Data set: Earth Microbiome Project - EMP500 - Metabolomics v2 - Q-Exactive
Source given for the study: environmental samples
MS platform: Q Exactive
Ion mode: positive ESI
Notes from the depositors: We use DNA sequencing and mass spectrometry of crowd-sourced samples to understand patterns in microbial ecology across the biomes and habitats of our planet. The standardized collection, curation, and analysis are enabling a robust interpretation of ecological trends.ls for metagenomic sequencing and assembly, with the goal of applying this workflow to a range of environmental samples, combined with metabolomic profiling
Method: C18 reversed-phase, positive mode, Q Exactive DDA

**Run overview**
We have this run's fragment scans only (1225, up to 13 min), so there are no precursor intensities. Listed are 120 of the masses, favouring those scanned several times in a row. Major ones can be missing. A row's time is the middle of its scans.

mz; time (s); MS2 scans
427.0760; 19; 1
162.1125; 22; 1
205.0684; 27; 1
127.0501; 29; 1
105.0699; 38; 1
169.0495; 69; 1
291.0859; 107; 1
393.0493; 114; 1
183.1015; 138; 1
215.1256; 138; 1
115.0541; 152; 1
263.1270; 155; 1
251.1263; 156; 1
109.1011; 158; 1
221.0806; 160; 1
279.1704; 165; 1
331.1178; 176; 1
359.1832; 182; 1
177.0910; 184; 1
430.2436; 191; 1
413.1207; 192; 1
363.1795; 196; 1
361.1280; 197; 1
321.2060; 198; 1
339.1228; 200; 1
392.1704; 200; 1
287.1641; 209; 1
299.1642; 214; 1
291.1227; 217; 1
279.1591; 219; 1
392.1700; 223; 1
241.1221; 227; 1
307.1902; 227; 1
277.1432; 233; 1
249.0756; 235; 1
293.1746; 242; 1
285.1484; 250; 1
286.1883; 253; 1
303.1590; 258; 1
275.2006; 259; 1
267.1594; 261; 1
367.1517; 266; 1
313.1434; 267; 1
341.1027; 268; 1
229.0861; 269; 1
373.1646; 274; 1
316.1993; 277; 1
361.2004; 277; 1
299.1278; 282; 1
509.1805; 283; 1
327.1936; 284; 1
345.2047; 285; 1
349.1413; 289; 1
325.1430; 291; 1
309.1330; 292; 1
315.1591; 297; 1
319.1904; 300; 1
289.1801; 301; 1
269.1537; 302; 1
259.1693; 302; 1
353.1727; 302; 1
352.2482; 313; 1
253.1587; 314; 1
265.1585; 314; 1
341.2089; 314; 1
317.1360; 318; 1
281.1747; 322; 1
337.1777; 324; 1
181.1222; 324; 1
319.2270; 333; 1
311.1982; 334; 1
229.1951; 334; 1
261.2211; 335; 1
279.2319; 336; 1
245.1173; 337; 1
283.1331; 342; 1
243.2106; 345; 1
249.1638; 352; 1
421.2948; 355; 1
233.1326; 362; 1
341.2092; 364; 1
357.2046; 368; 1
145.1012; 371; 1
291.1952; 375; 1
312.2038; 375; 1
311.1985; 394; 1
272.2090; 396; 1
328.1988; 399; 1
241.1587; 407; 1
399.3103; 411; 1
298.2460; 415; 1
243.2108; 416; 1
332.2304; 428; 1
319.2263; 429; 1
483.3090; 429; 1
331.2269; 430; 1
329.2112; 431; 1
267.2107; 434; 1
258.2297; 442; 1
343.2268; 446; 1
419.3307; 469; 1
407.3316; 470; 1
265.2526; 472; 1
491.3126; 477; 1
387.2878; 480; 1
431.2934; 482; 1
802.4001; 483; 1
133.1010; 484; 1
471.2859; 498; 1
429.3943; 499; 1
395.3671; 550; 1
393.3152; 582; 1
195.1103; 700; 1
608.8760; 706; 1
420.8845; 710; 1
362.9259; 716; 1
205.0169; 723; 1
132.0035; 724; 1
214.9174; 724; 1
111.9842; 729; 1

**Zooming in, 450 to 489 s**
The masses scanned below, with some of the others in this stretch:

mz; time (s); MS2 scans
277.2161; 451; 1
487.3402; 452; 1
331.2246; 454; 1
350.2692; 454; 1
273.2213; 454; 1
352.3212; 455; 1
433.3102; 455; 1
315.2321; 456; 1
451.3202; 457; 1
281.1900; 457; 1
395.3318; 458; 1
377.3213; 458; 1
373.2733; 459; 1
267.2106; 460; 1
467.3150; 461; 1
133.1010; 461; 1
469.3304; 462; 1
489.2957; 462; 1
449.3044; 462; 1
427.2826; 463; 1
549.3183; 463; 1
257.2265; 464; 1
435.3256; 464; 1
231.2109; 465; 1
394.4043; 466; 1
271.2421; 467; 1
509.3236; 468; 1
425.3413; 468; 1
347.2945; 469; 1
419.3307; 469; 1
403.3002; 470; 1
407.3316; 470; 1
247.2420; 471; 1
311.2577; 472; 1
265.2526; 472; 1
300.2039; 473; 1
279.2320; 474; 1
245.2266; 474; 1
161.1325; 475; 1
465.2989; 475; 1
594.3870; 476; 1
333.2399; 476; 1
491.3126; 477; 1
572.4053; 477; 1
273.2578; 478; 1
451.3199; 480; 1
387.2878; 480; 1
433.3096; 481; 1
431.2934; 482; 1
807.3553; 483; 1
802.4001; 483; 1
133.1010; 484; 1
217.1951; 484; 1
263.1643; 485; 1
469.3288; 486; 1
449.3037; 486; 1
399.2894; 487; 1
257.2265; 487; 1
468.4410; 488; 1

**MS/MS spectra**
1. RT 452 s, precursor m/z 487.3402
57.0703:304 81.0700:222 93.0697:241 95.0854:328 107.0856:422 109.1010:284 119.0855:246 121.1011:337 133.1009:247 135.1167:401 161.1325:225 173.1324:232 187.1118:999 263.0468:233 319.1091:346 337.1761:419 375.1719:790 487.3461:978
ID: Small ions: 135.1167 C10H15+, 109.1010 C8H13+, 107.0856 C8H11+, 95.0854 C7H11+, 57.0703 C4H9+.

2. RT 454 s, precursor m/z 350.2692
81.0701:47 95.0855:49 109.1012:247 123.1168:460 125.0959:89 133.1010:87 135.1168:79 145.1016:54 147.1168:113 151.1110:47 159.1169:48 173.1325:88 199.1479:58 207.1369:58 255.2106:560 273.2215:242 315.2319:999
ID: Likely formula C21H32O3 ([M+NH4]+, ion C21H36NO3+).
Ranked candidates for C21H32O3 [M+NH4]+:
COC(=O)C1(C)CCCC2(C)C3CCC4(C(C)C)OC4C3=CCC12 (0.07)
COC(=O)C1(C)CCCC2(C)C1CC=C1C=C(C(C)C)CCC12O (0.05)
something else (0.88)

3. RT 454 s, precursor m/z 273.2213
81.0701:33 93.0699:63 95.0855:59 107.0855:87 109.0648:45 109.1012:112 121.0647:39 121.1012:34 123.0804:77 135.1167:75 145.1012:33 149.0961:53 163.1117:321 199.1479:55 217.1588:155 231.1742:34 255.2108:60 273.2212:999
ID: The ion is C19H29O+.

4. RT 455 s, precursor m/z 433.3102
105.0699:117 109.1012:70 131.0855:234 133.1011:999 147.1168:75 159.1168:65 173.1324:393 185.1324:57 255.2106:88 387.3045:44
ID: The ion is C30H41O2+.

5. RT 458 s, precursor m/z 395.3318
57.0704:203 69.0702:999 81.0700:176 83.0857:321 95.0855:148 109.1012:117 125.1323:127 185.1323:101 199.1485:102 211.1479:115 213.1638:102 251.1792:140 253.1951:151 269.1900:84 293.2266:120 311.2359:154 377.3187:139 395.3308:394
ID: Likely formula C28H42O ([M+H]+, ion C28H43O+). Likely class: Steroids and steroid derivatives.
Ranked candidates:
CC(C)C(C)C=CC(C)C1CC=C2C3=C(CCC21C)C1(C)CCC(O)CC1=CC3 as [M+H]+ (0.20)
Cerevisterol, CC(C)C(C)C=CC(C)C1CCC2C3=CC(O)C4(O)CC(O)CCC4(C)C3CCC21C as [M+H-2H2O]+ (0.14)
something else (0.66)

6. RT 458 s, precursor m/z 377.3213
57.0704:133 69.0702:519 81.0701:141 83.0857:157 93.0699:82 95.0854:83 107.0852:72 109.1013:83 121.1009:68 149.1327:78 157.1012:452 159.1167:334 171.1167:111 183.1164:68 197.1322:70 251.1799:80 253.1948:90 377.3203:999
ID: Appears at about the same time as scan 5, and the two masses fit one molecule, C28H42O, as [M+H]+ there and [M+H-H2O]+ here. The ion is then C28H41+.
Ranked candidates for C28H44O2 [M+H-2H2O]+:
CC1=C(C=CC2=CCCC3(C)C2CCC3C(C)C=CC(C)C(C)C)CC(O)CC1O (0.06)
CC(C)C(C)C=CC(C)C1CCC2C3=C(CCC21C)C1(C)CCC(O)CC1(O)C=C3 (in silico) (0.05)
something else (0.89)

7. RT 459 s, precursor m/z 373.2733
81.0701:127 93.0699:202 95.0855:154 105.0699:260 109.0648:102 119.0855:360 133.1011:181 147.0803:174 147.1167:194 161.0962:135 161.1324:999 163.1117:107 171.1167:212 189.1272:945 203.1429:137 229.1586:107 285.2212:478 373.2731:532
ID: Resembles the [M+H]+ spectrum of FA 20:5 ethyl ester (m/z 331.2632); the precursor differs by +C2H2O. (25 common, 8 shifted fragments) Likely C24H36O3, observed as [M+H]+. Treat the relationship as a lead only.

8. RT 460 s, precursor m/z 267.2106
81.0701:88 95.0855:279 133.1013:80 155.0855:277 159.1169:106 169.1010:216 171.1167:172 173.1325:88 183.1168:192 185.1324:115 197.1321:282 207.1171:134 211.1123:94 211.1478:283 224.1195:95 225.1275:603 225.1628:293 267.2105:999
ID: The ion is C20H27+.

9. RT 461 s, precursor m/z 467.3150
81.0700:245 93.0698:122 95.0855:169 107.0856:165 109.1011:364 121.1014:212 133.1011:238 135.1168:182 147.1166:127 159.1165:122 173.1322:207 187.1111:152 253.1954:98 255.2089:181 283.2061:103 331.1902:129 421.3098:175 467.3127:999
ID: The ion is C30H43O4+.

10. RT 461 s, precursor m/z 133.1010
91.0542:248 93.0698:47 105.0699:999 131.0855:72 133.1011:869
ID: The ion is C10H13+.

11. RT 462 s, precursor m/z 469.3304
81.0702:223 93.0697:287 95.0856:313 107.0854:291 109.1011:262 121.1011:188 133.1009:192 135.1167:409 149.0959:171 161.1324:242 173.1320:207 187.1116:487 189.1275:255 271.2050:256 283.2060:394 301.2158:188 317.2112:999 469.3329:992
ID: The ion is C30H45O4+.

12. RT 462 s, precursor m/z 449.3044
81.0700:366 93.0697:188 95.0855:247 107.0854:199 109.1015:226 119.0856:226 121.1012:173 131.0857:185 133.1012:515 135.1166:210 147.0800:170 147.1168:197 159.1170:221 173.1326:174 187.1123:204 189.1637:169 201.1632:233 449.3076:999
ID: Level 3: related to the [M+H-H2O]+ ion of enoxolone, CC1(C(=O)O)CCC2(C)CCC3(C)C(=CC(=O)C4C5(C)CCC(O)C(C)(C)C5CCC43C)C2C1, with -H4 (-4.0313 Da). 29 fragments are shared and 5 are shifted. Ion formula C30H41O3+. The scaffold is a hypothesis.

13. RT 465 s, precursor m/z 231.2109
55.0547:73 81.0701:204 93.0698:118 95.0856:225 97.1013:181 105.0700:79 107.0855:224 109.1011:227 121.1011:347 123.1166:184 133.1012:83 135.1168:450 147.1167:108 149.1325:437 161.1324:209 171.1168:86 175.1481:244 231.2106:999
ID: The ion is C17H27+.

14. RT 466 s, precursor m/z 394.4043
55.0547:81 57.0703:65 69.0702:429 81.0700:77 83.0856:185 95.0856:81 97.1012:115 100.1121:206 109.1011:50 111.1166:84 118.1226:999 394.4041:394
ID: The ion is C26H52NO+.

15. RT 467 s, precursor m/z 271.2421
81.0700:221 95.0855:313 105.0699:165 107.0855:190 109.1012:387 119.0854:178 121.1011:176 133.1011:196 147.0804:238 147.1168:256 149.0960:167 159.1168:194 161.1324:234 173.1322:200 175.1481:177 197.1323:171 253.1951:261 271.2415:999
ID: The ion is C20H31+.

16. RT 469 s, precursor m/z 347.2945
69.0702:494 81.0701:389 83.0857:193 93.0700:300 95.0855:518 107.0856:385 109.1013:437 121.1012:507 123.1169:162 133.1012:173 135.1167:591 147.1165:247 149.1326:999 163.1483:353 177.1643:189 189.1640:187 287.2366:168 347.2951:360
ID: The ion is C23H39O2+.

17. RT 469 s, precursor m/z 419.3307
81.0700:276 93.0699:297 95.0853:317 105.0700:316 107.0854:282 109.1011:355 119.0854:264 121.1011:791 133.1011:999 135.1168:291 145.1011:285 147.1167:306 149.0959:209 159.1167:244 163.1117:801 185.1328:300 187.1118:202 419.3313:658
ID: Tentative composition C30H43O+.

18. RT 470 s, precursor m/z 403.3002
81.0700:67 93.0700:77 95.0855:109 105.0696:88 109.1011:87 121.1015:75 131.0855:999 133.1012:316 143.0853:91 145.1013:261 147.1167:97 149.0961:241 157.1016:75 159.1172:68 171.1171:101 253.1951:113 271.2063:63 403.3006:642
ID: Formula only (level 4): ion C29H39O+; adduct uncertain.

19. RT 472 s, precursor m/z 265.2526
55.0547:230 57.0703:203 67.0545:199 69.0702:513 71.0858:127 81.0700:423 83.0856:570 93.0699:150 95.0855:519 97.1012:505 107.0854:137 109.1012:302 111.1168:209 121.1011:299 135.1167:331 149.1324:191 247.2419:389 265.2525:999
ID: The ion is C18H33O+. Likely class: Fatty Acyls.

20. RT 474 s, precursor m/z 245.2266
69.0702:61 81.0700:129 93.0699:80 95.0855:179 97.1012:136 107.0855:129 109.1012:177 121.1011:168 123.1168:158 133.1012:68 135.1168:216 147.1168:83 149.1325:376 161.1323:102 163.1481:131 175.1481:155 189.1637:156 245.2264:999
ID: The ion is C18H29+. Possibly formed in the source.

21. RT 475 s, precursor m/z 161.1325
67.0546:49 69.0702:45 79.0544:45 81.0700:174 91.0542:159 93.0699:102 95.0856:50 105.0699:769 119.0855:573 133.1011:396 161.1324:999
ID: The ion is C12H17+.

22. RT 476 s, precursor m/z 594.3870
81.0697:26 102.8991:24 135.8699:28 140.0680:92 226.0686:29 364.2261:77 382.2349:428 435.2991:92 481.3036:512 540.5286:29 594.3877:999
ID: Likely formula C33H53N3O5 ([M+Na]+, ion C33H53N3NaO5+). Another ion of the same compound would help confirm this.

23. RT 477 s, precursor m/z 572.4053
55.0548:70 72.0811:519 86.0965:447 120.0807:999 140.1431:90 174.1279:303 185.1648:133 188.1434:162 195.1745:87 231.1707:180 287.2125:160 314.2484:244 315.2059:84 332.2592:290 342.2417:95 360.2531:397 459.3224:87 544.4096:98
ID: Appears at about the same time as scan 22, and the two masses fit one molecule, C33H53N3O5, as [M+Na]+ there and [M+H]+ here. That would make the ion C33H54N3O5+.

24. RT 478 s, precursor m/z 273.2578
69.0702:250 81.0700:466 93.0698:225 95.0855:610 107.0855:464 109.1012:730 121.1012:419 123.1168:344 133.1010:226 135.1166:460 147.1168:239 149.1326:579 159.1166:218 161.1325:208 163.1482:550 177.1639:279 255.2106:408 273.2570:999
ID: The ion is C20H33+.

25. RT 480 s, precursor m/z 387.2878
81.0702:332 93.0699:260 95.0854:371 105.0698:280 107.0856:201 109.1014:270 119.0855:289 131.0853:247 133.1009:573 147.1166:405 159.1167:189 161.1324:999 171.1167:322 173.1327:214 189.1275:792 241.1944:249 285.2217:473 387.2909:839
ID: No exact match. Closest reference: FA 20:5 ethyl ester ([M+H]+ 331.2632), shifted by +56.0262 (+C3H4O). (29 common, 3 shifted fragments) That gives C25H38O3 ([M+H]+). The formula is firmer than the structure.

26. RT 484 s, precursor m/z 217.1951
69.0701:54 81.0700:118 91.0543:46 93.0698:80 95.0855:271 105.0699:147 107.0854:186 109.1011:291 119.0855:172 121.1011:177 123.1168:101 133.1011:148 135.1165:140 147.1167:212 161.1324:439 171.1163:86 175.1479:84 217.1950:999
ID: The ion is C16H25+.

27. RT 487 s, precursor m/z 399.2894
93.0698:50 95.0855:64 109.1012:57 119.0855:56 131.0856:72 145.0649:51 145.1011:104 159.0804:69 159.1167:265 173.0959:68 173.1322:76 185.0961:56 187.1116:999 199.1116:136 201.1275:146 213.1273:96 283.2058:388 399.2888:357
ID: The ion is C26H39O3+.

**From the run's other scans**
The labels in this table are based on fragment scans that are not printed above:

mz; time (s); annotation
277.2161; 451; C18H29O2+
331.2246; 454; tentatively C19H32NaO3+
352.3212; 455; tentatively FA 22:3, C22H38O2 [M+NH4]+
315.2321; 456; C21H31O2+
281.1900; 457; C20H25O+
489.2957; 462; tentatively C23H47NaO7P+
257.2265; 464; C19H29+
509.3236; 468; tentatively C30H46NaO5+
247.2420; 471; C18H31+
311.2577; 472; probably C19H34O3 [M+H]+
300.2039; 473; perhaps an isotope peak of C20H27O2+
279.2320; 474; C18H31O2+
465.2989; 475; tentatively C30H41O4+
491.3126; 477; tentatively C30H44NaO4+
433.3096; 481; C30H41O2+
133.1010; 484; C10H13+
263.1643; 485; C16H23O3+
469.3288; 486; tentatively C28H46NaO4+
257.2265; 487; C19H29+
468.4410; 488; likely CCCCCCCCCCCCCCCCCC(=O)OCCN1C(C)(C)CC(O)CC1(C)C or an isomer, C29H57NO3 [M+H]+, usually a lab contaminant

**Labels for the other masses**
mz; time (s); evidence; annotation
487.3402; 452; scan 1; unknown
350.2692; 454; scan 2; probably C21H32O3 [M+NH4]+
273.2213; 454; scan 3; C19H29O+
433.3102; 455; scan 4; C30H41O2+
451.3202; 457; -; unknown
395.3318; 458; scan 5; probably C28H42O [M+H]+
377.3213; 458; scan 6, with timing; probably [M+H-H2O]+ of the molecule that gives 395.3318 (C28H42O)
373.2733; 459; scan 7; probably C24H36O3 [M+H]+
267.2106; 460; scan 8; C20H27+
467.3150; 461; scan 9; C30H43O4+
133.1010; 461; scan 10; C10H13+
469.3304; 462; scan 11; C30H45O4+
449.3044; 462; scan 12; C30H41O3+
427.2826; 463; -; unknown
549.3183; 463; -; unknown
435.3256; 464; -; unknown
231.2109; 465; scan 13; C17H27+
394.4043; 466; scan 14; C26H52NO+
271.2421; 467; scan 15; C20H31+
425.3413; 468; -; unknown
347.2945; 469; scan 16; C23H39O2+
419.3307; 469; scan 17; tentatively C30H43O+
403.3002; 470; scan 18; C29H39O+
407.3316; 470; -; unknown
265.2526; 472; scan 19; C18H33O+
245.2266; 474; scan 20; C18H29+
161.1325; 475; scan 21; C12H17+
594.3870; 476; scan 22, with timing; probably [M+Na]+ of the molecule that gives 572.4053 (C33H53N3O5)
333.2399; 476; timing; probably [M+Na]+ of the molecule that gives 311.2577 (C19H34O3)
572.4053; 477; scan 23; probably C33H53N3O5 [M+H]+
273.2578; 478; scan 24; C20H33+
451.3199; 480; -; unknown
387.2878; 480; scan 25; probably C25H38O3 [M+H]+
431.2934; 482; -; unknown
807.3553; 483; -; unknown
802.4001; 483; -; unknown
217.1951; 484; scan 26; C16H25+
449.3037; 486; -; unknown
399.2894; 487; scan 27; C26H39O3+

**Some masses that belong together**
- At 458 s, 2 masses probably come from one molecule, C28H42O: 395.3318 [M+H]+ and 377.3213 [M+H-H2O]+.
- At 472 s, 2 masses probably come from one molecule, C19H34O3: 311.2577 [M+H]+ and 333.2399 [M+Na]+.
- At 477 s, 2 masses probably come from one molecule, C33H53N3O5: 572.4053 [M+H]+ and 594.3870 [M+Na]+.